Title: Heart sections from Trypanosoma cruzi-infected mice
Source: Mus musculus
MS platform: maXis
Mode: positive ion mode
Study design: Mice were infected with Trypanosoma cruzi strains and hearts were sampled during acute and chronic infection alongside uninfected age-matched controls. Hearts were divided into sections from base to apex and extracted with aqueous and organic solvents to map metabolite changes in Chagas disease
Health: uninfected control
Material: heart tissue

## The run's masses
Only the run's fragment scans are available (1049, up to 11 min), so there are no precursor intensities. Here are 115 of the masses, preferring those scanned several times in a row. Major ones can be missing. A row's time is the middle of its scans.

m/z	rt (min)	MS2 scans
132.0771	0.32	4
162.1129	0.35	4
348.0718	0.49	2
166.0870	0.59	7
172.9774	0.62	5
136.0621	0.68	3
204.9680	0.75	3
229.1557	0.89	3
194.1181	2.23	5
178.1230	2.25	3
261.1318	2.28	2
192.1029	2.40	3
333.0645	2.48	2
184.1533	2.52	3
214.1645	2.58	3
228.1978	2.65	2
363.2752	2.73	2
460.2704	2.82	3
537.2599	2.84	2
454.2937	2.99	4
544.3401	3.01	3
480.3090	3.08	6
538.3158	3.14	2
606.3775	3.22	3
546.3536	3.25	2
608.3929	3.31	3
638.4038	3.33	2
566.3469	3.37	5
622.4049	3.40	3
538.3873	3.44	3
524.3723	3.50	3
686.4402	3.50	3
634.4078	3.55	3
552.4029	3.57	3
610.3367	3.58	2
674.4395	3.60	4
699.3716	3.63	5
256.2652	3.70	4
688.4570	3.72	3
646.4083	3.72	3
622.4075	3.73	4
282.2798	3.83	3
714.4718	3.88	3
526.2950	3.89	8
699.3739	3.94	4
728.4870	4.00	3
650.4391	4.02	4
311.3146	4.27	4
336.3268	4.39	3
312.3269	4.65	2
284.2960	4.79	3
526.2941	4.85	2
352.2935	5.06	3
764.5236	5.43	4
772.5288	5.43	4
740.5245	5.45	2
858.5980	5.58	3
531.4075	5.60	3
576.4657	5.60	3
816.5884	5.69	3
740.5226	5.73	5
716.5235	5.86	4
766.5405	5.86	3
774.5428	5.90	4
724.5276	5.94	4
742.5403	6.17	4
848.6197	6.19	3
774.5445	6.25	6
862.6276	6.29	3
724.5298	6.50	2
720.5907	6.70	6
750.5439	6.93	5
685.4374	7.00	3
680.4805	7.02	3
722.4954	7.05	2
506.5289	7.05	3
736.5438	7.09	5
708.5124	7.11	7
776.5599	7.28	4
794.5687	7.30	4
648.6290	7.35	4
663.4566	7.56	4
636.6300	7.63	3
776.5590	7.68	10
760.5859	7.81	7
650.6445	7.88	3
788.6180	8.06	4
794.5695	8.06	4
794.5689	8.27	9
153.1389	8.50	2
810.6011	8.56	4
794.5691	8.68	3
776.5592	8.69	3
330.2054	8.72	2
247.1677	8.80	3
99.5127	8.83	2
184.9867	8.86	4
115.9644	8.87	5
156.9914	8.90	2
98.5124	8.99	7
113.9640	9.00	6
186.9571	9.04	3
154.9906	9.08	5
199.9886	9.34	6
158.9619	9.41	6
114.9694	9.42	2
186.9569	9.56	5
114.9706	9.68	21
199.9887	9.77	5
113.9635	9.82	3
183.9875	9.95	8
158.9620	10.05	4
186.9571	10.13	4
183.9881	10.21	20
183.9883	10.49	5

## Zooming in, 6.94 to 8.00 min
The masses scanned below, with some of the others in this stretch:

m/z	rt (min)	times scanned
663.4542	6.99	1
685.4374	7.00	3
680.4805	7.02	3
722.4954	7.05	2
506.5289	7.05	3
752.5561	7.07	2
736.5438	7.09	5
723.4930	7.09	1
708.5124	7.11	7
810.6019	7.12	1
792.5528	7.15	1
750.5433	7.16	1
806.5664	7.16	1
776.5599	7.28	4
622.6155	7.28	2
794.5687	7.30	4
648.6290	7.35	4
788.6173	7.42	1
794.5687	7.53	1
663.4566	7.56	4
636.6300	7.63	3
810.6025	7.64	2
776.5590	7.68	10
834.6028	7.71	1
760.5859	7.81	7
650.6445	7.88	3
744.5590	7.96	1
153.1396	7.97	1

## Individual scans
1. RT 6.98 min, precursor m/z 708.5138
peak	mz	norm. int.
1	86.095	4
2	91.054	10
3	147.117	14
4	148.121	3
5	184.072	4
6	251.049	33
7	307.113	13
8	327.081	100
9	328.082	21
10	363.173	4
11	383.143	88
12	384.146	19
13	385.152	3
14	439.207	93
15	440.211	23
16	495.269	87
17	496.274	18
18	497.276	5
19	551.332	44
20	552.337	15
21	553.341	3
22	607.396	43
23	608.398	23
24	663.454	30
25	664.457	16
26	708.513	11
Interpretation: Neutral losses: C2H7N to 663.454. Low-mass fragments fit 147.117 C11H15+. Formula: undetermined. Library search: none.

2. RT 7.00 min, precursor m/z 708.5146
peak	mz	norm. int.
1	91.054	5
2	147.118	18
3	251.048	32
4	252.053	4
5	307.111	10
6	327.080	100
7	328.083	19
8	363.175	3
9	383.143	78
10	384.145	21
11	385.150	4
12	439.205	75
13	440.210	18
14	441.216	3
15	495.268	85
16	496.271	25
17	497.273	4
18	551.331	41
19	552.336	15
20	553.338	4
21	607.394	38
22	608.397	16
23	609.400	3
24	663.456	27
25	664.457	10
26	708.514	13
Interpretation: Neutral losses: C2H7N to 663.456. Low-mass fragments fit 147.118 C11H15+. Formula: undetermined. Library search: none.

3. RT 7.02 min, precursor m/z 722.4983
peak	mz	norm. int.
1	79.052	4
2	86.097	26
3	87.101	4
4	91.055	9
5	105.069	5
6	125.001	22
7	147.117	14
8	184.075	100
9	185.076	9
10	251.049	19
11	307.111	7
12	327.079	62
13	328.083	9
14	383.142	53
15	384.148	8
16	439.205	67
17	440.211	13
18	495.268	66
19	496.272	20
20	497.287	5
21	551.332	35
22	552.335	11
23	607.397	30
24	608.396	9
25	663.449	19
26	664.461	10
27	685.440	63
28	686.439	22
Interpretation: Probably PC 29:1;O2, C37H72NO10P, as [M+H]+. Confidence 0.84.
Peaks:
- 664.461: C34H67NO9P+ (loss of C3H6O)
- 608.396: C30H59NO9P+ (loss of C7H14O)
- 607.397: C31H60O9P+ (loss of C6H13NO)
- 551.332: C27H52O9P+ (loss of C10H21NO)
- 497.287: C23H46O9P+
- 495.268: C23H44O9P+
- 439.205: C19H36O9P+
- 147.117: C11H15+
- 105.069: C8H9+
- 91.055: C7H7+
- 86.097: C5H12N+

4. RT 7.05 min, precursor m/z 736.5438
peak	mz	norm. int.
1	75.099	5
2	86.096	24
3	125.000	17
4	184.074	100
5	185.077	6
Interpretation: Tentatively the lipid PC 31:0;O (C39H78NO9P, [M+H]+). Confidence 0.66.
Peaks:
- 86.096: C5H12N+

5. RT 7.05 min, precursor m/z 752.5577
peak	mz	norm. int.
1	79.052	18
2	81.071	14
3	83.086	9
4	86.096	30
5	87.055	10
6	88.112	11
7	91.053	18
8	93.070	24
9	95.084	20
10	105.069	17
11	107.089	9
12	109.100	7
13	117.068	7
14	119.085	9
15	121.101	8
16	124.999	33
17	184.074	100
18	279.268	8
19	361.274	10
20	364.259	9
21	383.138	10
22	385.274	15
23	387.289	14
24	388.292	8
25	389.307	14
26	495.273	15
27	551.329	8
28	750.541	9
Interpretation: Tentative composition C43H79NO7P+. This scan alone may not settle the call. Confidence 0.61.
Peaks:
- 389.307: C25H41O3+
- 387.289: C25H39O3+
- 364.259: C18H39NO4P+
- 361.274: C23H37O3+
- 279.268: C19H35O+
- 121.101: C9H13+
- 119.085: C9H11+
- 117.068: C9H9+
- 109.100: C8H13+
- 105.069: C8H9+
- 95.084: C7H11+
- 93.070: C7H9+
- 91.053: C7H7+
- 88.112: C5H14N+
- 86.096: C5H12N+
- 83.086: C6H11+
- 81.071: C6H9+

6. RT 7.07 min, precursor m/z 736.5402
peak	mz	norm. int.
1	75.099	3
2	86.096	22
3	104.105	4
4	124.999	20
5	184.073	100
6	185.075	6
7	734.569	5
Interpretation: Tentatively the lipid PC 31:0;O (C39H78NO9P, [M+H]+). Confidence 0.66.
Peaks:
- 86.096: C5H12N+

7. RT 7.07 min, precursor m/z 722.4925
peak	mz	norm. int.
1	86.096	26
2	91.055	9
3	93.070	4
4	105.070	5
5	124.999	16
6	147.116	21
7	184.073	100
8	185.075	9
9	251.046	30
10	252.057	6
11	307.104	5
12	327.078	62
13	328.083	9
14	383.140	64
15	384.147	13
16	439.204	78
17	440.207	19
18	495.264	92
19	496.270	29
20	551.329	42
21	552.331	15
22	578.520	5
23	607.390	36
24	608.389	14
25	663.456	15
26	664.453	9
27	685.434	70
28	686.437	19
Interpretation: Probably PC 29:1;O2, C37H72NO10P, as [M+H]+. Confidence 0.84.
Peaks:
- 664.453: C34H67NO9P+ (loss of C3H6O)
- 663.456: C35H68O9P+ (loss of C2H5NO)
- 608.389: C30H59NO9P+ (loss of C7H14O)
- 578.520: C36H68NO4+ (loss of CH5O6P)
- 496.270: C22H43NO9P+
- 251.046: C12H12O4P+
- 147.116: C11H15+
- 105.070: C8H9+
- 93.070: C7H9+
- 91.055: C7H7+
- 86.096: C5H12N+

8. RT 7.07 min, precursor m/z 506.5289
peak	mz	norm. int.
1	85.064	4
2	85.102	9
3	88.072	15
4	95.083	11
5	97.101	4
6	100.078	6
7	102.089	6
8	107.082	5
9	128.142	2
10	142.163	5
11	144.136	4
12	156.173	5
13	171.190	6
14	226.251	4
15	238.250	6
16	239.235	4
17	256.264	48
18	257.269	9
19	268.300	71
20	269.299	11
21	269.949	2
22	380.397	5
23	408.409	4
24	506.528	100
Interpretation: Tentative composition C34H68NO+. This scan alone may not settle the call. Confidence 0.59.
Peaks:
- 506.528: precursor
- 268.300: C18H38N+
- 256.264: C16H34NO+
- 239.235: C16H31O+
- 226.251: C15H32N+
- 97.101: C7H13+
- 85.102: C6H13+
- 85.064: C5H9O+
Chance of each structure for C34H67NO [M+H]+:
- N-[(Z)-octadec-9-enyl]hexadecanamide, CCCCCCCCC=CCCCCCCCCNC(=O)CCCCCCCCCCCCCCC 23%
- other 77%

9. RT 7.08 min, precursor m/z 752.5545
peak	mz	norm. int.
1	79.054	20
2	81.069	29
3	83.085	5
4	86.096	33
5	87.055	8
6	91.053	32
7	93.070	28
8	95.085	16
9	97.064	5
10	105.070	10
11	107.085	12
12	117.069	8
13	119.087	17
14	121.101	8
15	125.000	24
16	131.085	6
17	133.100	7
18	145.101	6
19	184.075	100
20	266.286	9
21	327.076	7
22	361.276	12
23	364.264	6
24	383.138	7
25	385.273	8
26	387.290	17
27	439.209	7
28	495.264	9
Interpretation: Tentative composition C43H79NO7P+. Confidence 0.58.
Peaks:
- 387.290: C25H39O3+
- 361.276: C23H37O3+
- 266.286: C18H36N+
- 145.101: C11H13+
- 133.100: C10H13+
- 131.085: C10H11+
- 121.101: C9H13+
- 119.087: C9H11+
- 117.069: C9H9+
- 107.085: C8H11+
- 105.070: C8H9+
- 97.064: C6H9O+
- 95.085: C7H11+
- 93.070: C7H9+
- 91.053: C7H7+
- 86.096: C5H12N+
- 83.085: C6H11+
- 81.069: C6H9+
- 79.054: C6H7+

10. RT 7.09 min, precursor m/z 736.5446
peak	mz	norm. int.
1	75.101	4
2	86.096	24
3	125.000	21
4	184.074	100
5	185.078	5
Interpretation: Tentatively the lipid PC 31:0;O (C39H78NO9P, [M+H]+). Confidence 0.66.
Peaks:
- 86.096: C5H12N+

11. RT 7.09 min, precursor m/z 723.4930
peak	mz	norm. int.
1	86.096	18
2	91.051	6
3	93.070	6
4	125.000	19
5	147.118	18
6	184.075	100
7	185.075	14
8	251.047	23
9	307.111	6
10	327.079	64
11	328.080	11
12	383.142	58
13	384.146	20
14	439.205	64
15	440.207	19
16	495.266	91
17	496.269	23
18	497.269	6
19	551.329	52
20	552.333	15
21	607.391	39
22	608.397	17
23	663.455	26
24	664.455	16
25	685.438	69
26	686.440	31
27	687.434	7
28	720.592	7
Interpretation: Tentative composition C37H73NO10P+. The selected precursor is its M+1 isotope peak.

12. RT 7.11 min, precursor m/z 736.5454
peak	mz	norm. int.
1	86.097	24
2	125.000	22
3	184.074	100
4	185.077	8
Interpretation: Tentatively the lipid PC 31:0;O (C39H78NO9P, [M+H]+). Confidence 0.66.
Peaks:
- 86.097: C5H12N+

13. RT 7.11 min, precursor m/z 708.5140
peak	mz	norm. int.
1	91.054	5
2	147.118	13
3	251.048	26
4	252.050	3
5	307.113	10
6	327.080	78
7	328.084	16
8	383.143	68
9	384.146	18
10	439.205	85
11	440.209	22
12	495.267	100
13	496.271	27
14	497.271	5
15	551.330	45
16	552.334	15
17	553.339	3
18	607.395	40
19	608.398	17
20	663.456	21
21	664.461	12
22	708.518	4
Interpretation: Neutral losses: C2H7N to 663.456. Low-mass fragments fit 147.118 C11H15+. Formula: undetermined. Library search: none.

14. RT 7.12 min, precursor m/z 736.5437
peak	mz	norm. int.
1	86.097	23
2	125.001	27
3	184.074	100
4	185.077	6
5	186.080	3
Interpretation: Tentatively the lipid PC 31:0;O (C39H78NO9P, [M+H]+). Confidence 0.66.
Peaks:
- 86.097: C5H12N+

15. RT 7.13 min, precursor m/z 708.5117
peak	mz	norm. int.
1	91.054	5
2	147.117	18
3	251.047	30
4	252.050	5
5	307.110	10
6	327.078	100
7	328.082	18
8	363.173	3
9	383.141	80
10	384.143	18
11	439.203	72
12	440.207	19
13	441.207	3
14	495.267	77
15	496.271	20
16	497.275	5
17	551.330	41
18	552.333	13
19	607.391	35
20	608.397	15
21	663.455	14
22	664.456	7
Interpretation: Neutral losses: C2H7N to 663.455. Low-mass fragments fit 147.117 C11H15+, 91.054 C7H7+. Formula: undetermined. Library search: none.

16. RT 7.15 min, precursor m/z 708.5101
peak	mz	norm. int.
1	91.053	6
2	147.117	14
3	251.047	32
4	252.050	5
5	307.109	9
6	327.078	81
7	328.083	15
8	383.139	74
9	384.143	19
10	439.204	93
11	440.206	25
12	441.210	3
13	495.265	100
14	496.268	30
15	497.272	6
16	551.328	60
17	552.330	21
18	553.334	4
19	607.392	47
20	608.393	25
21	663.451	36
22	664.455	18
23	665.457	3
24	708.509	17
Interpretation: Neutral losses: C2H7N to 663.451. Low-mass fragments fit 147.117 C11H15+. Formula: undetermined. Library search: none.

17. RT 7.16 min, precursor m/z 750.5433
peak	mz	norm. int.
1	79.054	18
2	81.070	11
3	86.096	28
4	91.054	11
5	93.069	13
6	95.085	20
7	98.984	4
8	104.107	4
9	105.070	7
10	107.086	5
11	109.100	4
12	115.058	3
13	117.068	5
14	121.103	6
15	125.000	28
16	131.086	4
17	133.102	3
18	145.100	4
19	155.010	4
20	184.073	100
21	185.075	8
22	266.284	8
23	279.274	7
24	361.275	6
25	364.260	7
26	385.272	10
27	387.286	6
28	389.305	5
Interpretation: Tentative composition C43H77NO7P+. Confidence 0.87. Likely class: Glycerophospholipids.
Peaks:
- 389.305: C25H41O3+
- 387.286: C25H39O3+
- 364.260: C18H39NO4P+
- 361.275: C23H37O3+
- 266.284: C18H36N+
- 109.100: C8H13+
- 107.086: C8H11+
- 105.070: C8H9+
- 98.984: H4O4P+
- 95.085: C7H11+
- 93.069: C7H9+
- 91.054: C7H7+
- 86.096: C5H12N+
- 81.070: C6H9+
- 79.054: C6H7+

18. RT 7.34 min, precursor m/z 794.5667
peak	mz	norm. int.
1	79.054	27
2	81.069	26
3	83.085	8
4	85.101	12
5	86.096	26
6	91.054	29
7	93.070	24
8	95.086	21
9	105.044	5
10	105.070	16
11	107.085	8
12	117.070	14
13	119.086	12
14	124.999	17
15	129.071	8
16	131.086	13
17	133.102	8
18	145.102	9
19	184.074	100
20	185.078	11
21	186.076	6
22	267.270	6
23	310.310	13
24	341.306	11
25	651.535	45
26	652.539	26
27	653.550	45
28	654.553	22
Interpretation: Tentative composition C45H81NO8P+. Confidence 0.80.
Peaks:
- 653.550: C43H73O4+ (loss of C2H8NO4P)
- 652.539: C39H75NO4P+ (loss of C6H6O4)
- 341.306: C21H41O3+
- 310.310: C20H40NO+
- 267.270: C18H35O+
- 145.102: C11H13+
- 133.102: C10H13+
- 131.086: C10H11+
- 129.071: C10H9+
- 119.086: C9H11+
- 117.070: C9H9+
- 107.085: C8H11+
- 105.070: C8H9+
- 95.086: C7H11+
- 93.070: C7H9+
- 91.054: C7H7+
- 86.096: C5H12N+
- 85.101: C6H13+
- 83.085: C6H11+
- 81.069: C6H9+
- 79.054: C6H7+

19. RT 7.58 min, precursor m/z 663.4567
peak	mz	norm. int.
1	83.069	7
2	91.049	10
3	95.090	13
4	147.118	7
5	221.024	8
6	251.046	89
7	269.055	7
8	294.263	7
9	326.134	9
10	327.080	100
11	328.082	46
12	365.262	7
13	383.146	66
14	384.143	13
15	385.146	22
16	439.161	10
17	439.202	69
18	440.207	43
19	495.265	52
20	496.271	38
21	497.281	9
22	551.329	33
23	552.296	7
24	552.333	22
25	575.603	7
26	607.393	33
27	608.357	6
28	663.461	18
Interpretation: Neutral losses: C4H8 to 607.393. Formula: undetermined. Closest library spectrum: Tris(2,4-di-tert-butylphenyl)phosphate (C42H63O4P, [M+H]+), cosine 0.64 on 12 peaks; too weak to name it.

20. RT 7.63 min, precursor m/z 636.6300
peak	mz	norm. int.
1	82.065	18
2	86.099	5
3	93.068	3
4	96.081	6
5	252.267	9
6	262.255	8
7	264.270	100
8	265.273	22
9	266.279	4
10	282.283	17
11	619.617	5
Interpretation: Tentatively the lipid Cer 41:1;O2 (C41H81NO3, [M+H]+). This scan alone may not settle the call. Confidence 0.64.
Peaks:
- 264.270: C18H34N+
- 262.255: C18H32N+
- 252.267: C17H34N+
- 96.081: C6H10N+
- 82.065: C5H8N+

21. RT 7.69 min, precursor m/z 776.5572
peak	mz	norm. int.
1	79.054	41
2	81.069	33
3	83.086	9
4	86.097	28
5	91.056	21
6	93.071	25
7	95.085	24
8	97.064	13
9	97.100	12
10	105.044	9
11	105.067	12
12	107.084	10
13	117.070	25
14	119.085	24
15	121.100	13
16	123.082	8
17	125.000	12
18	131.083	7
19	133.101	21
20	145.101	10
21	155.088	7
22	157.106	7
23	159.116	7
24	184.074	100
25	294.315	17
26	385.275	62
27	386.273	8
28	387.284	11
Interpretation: Tentative composition C45H79NO7P+. Confidence 0.85. Likely class: Glycerophospholipids.
Peaks:
- 294.315: C20H40N+
- 159.116: C12H15+
- 145.101: C11H13+
- 133.101: C10H13+
- 123.082: C8H11O+
- 121.100: C9H13+
- 119.085: C9H11+
- 117.070: C9H9+
- 107.084: C8H11+
- 97.100: C7H13+
- 97.064: C6H9O+
- 95.085: C7H11+
- 93.071: C7H9+
- 91.056: C7H7+
- 86.097: C5H12N+
- 83.086: C6H11+
- 81.069: C6H9+
- 79.054: C6H7+

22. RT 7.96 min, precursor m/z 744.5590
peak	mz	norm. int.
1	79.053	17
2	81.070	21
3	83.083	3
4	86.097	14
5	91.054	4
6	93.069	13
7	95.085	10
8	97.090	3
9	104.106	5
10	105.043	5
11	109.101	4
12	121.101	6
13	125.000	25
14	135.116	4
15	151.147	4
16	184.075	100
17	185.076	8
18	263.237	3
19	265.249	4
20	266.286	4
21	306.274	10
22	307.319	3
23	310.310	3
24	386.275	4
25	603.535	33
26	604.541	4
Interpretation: Tentative composition C41H79NO8P+. Confidence 0.80. Likely class: Glycerophospholipids.
Peaks:
- 603.535: C39H71O4+ (loss of C2H8NO4P)
- 266.286: C18H36N+
- 151.147: C11H19+
- 135.116: C10H15+
- 121.101: C9H13+
- 109.101: C8H13+
- 104.106: C5H14NO+
- 95.085: C7H11+
- 93.069: C7H9+
- 91.054: C7H7+
- 86.097: C5H12N+
- 81.070: C6H9+

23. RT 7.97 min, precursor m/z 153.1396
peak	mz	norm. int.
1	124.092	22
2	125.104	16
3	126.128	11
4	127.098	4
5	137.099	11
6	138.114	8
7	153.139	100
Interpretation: Tentative composition C9H17N2+.

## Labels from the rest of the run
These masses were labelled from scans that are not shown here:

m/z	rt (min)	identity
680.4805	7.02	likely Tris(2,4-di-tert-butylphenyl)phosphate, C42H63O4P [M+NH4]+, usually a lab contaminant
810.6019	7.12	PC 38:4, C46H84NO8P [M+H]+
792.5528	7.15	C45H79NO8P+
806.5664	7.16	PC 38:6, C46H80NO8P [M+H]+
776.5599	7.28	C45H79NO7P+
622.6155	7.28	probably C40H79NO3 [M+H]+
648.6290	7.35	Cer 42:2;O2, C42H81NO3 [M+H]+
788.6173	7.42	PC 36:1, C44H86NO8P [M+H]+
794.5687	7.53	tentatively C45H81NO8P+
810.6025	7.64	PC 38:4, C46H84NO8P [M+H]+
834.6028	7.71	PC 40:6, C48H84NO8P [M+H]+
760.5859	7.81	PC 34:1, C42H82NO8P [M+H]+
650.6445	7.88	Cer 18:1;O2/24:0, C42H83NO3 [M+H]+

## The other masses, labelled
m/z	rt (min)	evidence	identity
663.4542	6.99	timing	probably [M+H]+ of the molecule that gives 680.4805 (likely Tris(2,4-di-tert-butylphenyl)phosphate), usually a lab contaminant
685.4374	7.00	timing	probably [M+Na]+ of the molecule that gives 680.4805 (likely Tris(2,4-di-tert-butylphenyl)phosphate), usually a lab contaminant
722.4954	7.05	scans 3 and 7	likely PC 29:1;O2, C37H72NO10P [M+H]+
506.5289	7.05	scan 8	tentatively C34H68NO+
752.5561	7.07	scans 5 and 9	tentatively C43H79NO7P+
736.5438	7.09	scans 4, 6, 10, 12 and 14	tentatively PC 31:0;O, C39H78NO9P [M+H]+
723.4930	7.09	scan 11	perhaps an isotope peak of C37H73NO10P+
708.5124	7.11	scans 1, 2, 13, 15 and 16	unlabelled
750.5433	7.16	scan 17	tentatively C43H77NO7P+
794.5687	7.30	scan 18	tentatively C45H81NO8P+
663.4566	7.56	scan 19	unlabelled
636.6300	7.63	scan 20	tentatively Cer 41:1;O2, C41H81NO3 [M+H]+
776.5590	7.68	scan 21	tentatively C45H79NO7P+
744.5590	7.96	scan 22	tentatively C41H79NO8P+
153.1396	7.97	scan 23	tentatively C9H17N2+

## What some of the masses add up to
- At 7.02 min, 3 masses probably come from one molecule, likely Tris(2,4-di-tert-butylphenyl)phosphate (C42H63O4P), usually a lab contaminant: 680.4805 [M+NH4]+, 663.4542 [M+H]+ and 685.4374 [M+Na]+.